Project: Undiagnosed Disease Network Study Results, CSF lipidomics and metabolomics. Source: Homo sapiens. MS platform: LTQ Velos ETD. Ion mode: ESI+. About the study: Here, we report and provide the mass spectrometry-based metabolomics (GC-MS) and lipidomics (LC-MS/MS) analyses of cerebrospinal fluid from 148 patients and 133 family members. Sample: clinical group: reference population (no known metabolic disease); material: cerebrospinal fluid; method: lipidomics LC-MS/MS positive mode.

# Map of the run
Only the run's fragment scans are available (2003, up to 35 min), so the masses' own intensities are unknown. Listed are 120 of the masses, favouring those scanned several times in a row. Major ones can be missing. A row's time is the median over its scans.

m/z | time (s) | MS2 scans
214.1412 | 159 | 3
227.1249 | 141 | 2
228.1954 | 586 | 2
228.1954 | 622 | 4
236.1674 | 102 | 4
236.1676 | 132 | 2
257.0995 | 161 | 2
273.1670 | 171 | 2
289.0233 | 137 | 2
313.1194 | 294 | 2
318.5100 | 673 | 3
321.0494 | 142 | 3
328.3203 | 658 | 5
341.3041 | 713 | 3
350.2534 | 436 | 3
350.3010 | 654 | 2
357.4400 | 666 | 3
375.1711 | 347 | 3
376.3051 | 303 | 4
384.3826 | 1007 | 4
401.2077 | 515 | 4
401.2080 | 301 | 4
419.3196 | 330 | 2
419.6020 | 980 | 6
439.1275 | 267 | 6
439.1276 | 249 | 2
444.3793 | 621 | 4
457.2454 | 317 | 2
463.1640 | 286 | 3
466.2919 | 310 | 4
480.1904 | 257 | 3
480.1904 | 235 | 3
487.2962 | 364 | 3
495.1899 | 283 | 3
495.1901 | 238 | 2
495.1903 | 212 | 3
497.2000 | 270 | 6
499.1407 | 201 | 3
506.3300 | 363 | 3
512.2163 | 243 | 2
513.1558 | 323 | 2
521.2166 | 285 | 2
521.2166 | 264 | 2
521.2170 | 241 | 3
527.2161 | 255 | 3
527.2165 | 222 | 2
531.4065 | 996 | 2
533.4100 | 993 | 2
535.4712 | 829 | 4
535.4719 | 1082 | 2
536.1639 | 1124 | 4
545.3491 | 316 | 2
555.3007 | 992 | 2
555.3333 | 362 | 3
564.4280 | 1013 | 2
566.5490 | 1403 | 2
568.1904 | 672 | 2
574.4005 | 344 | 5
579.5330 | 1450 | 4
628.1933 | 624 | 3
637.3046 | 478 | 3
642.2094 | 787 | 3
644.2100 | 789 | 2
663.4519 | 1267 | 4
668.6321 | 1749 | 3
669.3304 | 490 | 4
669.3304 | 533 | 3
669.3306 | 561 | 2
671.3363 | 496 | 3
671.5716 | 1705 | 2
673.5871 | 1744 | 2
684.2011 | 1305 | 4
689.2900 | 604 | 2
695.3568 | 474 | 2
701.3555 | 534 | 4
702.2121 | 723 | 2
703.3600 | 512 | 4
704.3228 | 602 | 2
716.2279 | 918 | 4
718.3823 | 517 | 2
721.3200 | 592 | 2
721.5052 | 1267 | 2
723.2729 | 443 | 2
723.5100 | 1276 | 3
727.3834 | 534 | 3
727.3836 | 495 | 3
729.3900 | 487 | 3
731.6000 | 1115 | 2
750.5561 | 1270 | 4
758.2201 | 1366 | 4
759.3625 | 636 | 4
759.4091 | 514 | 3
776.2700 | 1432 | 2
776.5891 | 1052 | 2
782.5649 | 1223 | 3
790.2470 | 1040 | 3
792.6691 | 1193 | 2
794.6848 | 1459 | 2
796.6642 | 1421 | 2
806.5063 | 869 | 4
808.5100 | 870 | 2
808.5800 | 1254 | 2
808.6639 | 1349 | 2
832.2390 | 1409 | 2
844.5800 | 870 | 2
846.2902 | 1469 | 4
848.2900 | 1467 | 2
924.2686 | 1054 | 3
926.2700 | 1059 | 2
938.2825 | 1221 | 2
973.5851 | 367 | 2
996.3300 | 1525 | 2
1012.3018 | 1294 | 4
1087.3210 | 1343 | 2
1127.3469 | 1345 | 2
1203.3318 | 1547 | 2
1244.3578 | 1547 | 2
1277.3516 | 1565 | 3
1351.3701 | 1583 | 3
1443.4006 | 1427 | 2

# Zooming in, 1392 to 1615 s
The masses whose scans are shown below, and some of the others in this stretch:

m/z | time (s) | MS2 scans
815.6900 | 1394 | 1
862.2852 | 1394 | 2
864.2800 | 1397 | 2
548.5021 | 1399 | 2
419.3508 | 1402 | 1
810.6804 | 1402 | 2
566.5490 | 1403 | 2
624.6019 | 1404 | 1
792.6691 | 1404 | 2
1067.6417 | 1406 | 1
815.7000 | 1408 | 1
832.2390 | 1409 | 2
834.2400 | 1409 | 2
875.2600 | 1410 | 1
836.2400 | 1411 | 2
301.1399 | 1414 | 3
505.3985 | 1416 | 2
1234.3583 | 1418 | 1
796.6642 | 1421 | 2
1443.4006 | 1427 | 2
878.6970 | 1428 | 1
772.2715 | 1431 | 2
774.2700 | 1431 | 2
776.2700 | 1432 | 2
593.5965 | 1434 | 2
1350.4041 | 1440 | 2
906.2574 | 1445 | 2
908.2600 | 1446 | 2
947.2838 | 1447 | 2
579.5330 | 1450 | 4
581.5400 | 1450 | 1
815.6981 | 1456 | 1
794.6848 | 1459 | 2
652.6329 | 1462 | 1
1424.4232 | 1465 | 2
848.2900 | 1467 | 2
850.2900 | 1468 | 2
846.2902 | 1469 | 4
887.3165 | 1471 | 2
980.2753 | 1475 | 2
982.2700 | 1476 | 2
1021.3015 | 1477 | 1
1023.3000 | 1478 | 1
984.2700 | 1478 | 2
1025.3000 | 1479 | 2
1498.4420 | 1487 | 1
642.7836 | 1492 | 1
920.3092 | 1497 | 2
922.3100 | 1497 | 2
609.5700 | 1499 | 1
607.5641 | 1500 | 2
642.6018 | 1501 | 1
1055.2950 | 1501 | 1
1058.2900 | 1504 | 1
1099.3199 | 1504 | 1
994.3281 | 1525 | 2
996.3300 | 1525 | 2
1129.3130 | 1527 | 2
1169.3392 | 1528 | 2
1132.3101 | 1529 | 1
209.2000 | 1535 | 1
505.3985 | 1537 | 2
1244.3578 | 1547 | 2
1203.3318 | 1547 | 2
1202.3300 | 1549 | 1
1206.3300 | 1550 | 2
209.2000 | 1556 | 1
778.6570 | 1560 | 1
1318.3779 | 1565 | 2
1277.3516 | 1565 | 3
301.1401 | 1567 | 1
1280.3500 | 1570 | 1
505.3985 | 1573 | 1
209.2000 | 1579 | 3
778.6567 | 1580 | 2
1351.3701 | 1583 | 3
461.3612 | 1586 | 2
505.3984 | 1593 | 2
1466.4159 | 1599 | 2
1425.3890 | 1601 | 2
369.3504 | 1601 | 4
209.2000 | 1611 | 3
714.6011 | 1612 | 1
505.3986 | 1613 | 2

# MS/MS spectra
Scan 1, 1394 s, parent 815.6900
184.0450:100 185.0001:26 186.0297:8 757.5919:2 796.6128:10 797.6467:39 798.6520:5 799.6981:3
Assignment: Tentative composition C47H94N2O6P+. The selected precursor is its M+2 isotope peak.

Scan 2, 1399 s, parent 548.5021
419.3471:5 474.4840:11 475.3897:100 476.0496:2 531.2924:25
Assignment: Ion formula C35H66NO3+; adduct and structure open. This scan alone may not settle the call. Much of the strong signal is not assigned to this ion.

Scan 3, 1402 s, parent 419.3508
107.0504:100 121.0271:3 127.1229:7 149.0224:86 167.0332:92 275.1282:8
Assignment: Tentative composition C27H47O3+. This scan alone may not settle the call.

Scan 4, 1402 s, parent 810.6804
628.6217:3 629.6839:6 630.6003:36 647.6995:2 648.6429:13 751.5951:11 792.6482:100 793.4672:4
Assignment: A weak lead: HexCer 42:1;O3, C48H93NO9, [M+H-H2O]+.
Annotated peaks:
630.6003 = C45H76N+
792.6482 = C48H88O8+•

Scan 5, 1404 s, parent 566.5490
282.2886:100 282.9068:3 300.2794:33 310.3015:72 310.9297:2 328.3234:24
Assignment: Tentative composition C36H72NO3+. Much of the strong signal is not assigned to this ion.

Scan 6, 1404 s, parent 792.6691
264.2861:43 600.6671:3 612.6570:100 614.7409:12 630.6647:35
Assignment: A weak lead: HexCer 42:2;O2, C48H91NO8, [M+H-H2O]+. This scan alone may not settle the call.

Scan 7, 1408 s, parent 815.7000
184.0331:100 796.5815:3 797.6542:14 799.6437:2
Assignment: Ion formula C47H96N2O6P+; adduct and structure open. This scan alone may not settle the call. Much of the strong signal is not assigned to this ion.

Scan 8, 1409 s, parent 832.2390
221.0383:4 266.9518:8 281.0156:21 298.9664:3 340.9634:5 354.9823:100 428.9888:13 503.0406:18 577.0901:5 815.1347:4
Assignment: Reads as siloxane background ion. This scan alone may not settle the call.

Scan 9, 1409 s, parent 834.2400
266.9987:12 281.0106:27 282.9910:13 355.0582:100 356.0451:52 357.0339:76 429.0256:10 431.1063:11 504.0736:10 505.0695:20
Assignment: Reads as siloxane background ion. This scan alone may not settle the call.

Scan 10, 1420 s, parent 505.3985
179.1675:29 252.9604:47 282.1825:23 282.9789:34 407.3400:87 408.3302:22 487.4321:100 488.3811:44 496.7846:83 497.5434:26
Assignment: Tentative composition C30H53N2O4+. This scan alone may not settle the call.

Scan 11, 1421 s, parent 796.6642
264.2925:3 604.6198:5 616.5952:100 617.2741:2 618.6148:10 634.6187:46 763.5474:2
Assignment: Ion formula C47H90NO8+; adduct and structure open. This scan alone may not settle the call.
Annotated peaks:
616.5952 = C45H76+•

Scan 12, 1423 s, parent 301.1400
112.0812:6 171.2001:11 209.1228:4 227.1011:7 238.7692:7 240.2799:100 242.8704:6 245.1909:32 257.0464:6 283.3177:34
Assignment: Tentative composition C16H22NaO4+. This scan alone may not settle the call.

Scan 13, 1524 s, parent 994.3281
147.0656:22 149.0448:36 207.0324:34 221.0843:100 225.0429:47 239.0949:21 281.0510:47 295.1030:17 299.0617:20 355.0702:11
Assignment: Small ions: 149.0448 C5H9O5+, 147.0656 C6H11O4+.

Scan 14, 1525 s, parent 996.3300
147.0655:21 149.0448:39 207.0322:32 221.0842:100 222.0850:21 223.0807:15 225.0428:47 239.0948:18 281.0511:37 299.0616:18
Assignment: Small ions: 149.0448 C5H9O5+, 147.0655 C6H11O4+.

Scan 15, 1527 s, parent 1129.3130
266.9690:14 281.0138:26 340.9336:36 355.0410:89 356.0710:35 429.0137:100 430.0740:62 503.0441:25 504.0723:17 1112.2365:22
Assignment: Reads as siloxane background ion. This scan alone may not settle the call.

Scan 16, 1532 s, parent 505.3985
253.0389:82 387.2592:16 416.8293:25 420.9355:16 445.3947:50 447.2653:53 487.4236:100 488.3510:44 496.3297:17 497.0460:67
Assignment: Tentative composition C30H53N2O4+. This scan alone may not settle the call.

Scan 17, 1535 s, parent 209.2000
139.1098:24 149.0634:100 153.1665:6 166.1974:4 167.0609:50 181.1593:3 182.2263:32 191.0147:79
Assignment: Tentative composition C13H25N2+. This scan alone may not settle the call. Much of the strong signal is not assigned to this ion.

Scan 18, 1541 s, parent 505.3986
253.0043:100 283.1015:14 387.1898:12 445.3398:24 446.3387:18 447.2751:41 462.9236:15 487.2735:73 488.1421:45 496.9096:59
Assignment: Tentative composition C30H53N2O4+. This scan alone may not settle the call.

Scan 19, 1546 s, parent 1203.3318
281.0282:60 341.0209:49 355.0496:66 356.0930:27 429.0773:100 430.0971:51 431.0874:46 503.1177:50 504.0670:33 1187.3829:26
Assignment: Reads as siloxane background ion. This scan alone may not settle the call.

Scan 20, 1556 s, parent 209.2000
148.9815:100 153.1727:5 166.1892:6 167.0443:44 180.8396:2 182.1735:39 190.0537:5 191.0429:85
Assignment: Tentative composition C13H25N2+. This scan alone may not settle the call. Much of the strong signal is not assigned to this ion.

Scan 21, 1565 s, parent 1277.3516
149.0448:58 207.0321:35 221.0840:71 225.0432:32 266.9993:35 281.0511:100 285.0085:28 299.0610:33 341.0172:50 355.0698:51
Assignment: Small ions: 149.0448 C5H9O5+.

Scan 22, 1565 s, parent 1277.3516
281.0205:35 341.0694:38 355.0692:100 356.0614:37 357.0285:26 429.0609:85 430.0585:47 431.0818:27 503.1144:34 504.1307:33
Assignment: Reads as siloxane background ion. This scan alone may not settle the call.

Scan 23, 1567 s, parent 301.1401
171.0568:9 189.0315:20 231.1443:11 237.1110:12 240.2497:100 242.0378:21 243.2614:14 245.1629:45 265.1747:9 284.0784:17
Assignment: Tentative composition C16H22NaO4+. This scan alone may not settle the call.

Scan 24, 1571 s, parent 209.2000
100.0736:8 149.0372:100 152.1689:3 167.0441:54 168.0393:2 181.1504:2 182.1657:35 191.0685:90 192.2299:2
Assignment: Tentative composition C13H25N2+. This scan alone may not settle the call. Much of the strong signal is not assigned to this ion.

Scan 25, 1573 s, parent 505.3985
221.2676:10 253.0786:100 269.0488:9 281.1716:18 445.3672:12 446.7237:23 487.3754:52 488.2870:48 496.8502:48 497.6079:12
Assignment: Reads as siloxane background ion. This scan alone may not settle the call.

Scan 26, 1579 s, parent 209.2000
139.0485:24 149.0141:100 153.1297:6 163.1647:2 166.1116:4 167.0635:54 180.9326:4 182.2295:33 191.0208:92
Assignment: Tentative composition C13H25N2+. This scan alone may not settle the call. Much of the strong signal is not assigned to this ion.

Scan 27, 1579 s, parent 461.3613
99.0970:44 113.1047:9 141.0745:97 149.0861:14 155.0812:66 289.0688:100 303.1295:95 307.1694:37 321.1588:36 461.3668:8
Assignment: Ion formula C29H49O4+; adduct and structure open. This scan alone may not settle the call. Much of the strong signal is not assigned to this ion.

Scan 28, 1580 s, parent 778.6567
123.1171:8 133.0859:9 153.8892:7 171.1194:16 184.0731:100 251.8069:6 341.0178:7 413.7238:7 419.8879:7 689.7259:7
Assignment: Small ions: 133.0859 C6H13O3+, 123.1171 C9H15+.

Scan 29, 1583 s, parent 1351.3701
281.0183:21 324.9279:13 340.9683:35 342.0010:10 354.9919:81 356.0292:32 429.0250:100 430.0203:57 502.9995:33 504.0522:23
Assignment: Reads as siloxane background ion. This scan alone may not settle the call.

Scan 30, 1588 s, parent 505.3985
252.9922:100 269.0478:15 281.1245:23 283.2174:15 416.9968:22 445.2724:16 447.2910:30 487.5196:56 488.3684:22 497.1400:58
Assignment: Tentative composition C30H53N2O4+. This scan alone may not settle the call. Much of the strong signal is not assigned to this ion.

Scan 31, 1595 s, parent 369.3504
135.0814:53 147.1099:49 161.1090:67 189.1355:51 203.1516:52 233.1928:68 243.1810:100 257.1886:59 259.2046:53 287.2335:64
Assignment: Ion formula C27H45+; adduct and structure open. This scan alone may not settle the call. Much of the strong signal is not assigned to this ion.

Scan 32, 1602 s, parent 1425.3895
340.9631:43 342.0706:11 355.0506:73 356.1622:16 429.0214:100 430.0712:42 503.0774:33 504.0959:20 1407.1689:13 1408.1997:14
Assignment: Reads as siloxane background ion. This scan alone may not settle the call.

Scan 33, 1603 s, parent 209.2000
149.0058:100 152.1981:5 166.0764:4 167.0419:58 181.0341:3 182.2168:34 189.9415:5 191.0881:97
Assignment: Tentative composition C13H25N2+. This scan alone may not settle the call. Much of the strong signal is not assigned to this ion.

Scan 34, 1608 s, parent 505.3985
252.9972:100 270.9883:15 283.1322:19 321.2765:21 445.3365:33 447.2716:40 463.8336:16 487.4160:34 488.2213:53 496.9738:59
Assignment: Tentative composition C30H53N2O4+. This scan alone may not settle the call. Much of the strong signal is not assigned to this ion.

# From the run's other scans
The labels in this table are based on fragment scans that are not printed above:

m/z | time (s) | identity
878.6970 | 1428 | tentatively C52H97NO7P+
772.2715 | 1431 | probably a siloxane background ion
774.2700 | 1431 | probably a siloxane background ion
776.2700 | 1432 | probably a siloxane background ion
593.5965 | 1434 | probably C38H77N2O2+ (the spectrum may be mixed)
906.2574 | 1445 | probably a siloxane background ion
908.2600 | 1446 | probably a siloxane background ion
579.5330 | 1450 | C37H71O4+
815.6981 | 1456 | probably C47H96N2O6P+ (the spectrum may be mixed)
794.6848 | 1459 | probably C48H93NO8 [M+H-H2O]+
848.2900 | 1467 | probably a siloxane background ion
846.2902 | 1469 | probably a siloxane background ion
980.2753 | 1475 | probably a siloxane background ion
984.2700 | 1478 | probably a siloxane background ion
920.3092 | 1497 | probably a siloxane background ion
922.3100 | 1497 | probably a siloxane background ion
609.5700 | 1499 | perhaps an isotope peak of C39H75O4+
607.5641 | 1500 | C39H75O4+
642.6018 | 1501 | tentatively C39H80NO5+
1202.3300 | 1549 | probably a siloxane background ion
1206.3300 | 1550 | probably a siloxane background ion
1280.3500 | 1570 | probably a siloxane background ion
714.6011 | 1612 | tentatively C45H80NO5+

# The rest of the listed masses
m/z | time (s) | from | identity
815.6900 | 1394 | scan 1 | perhaps an isotope peak of C47H94N2O6P+
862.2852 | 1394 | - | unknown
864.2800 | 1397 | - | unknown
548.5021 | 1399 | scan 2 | probably C35H66NO3+ (the spectrum may be mixed)
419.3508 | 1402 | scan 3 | tentatively C27H47O3+
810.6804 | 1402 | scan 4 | tentatively HexCer 42:1;O3, C48H93NO9 [M+H-H2O]+
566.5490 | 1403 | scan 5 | tentatively C36H72NO3+ (the spectrum may be mixed)
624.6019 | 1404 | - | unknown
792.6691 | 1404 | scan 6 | tentatively HexCer 42:2;O2, C48H91NO8 [M+H-H2O]+
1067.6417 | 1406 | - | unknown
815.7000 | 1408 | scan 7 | probably C47H96N2O6P+ (the spectrum may be mixed)
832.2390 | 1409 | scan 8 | probably a siloxane background ion
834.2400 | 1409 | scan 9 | probably a siloxane background ion
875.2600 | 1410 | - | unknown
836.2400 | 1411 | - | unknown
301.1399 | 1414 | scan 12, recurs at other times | tentatively C16H22NaO4+ (perhaps background, or a peak's tail)
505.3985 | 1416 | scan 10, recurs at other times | tentatively C30H53N2O4+ (perhaps background, or a peak's tail)
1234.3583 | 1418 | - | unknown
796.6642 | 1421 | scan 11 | probably C47H90NO8+
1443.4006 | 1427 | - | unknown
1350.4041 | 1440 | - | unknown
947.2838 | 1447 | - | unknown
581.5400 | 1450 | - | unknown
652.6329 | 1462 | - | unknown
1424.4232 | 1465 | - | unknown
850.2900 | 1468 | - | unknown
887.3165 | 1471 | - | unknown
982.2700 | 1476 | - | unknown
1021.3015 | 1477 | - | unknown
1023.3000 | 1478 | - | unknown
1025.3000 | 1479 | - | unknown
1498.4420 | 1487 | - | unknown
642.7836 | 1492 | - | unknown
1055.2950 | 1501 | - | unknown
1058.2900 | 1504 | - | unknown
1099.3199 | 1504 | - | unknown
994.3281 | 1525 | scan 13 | unknown
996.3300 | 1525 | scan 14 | unknown
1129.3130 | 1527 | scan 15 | probably a siloxane background ion
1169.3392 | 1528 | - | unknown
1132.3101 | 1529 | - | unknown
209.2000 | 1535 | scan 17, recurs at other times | tentatively C13H25N2+ (the spectrum may be mixed) (perhaps background, or a peak's tail)
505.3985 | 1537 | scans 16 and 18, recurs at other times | tentatively C30H53N2O4+ (perhaps background, or a peak's tail)
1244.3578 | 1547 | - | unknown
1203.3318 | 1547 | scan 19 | probably a siloxane background ion
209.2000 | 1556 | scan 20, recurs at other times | tentatively C13H25N2+ (the spectrum may be mixed) (perhaps background, or a peak's tail)
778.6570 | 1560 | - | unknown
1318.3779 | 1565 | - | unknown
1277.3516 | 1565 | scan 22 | probably a siloxane background ion
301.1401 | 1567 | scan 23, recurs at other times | tentatively C16H22NaO4+ (perhaps background, or a peak's tail)
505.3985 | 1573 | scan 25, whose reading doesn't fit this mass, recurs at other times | unknown (perhaps background, or a peak's tail)
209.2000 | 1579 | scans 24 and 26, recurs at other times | tentatively C13H25N2+ (the spectrum may be mixed) (perhaps background, or a peak's tail)
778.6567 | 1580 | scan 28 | unknown
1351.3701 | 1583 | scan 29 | probably a siloxane background ion
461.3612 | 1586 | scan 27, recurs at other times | probably C29H49O4+ (the spectrum may be mixed) (perhaps background, or a peak's tail)
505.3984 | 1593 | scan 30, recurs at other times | tentatively C30H53N2O4+ (the spectrum may be mixed) (perhaps background, or a peak's tail)
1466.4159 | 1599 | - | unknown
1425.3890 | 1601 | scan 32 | probably a siloxane background ion
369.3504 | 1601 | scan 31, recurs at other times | probably C27H45+ (the spectrum may be mixed) (perhaps background, or a peak's tail)
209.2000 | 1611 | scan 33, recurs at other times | tentatively C13H25N2+ (the spectrum may be mixed) (perhaps background, or a peak's tail)
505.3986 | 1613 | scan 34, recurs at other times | tentatively C30H53N2O4+ (the spectrum may be mixed) (perhaps background, or a peak's tail)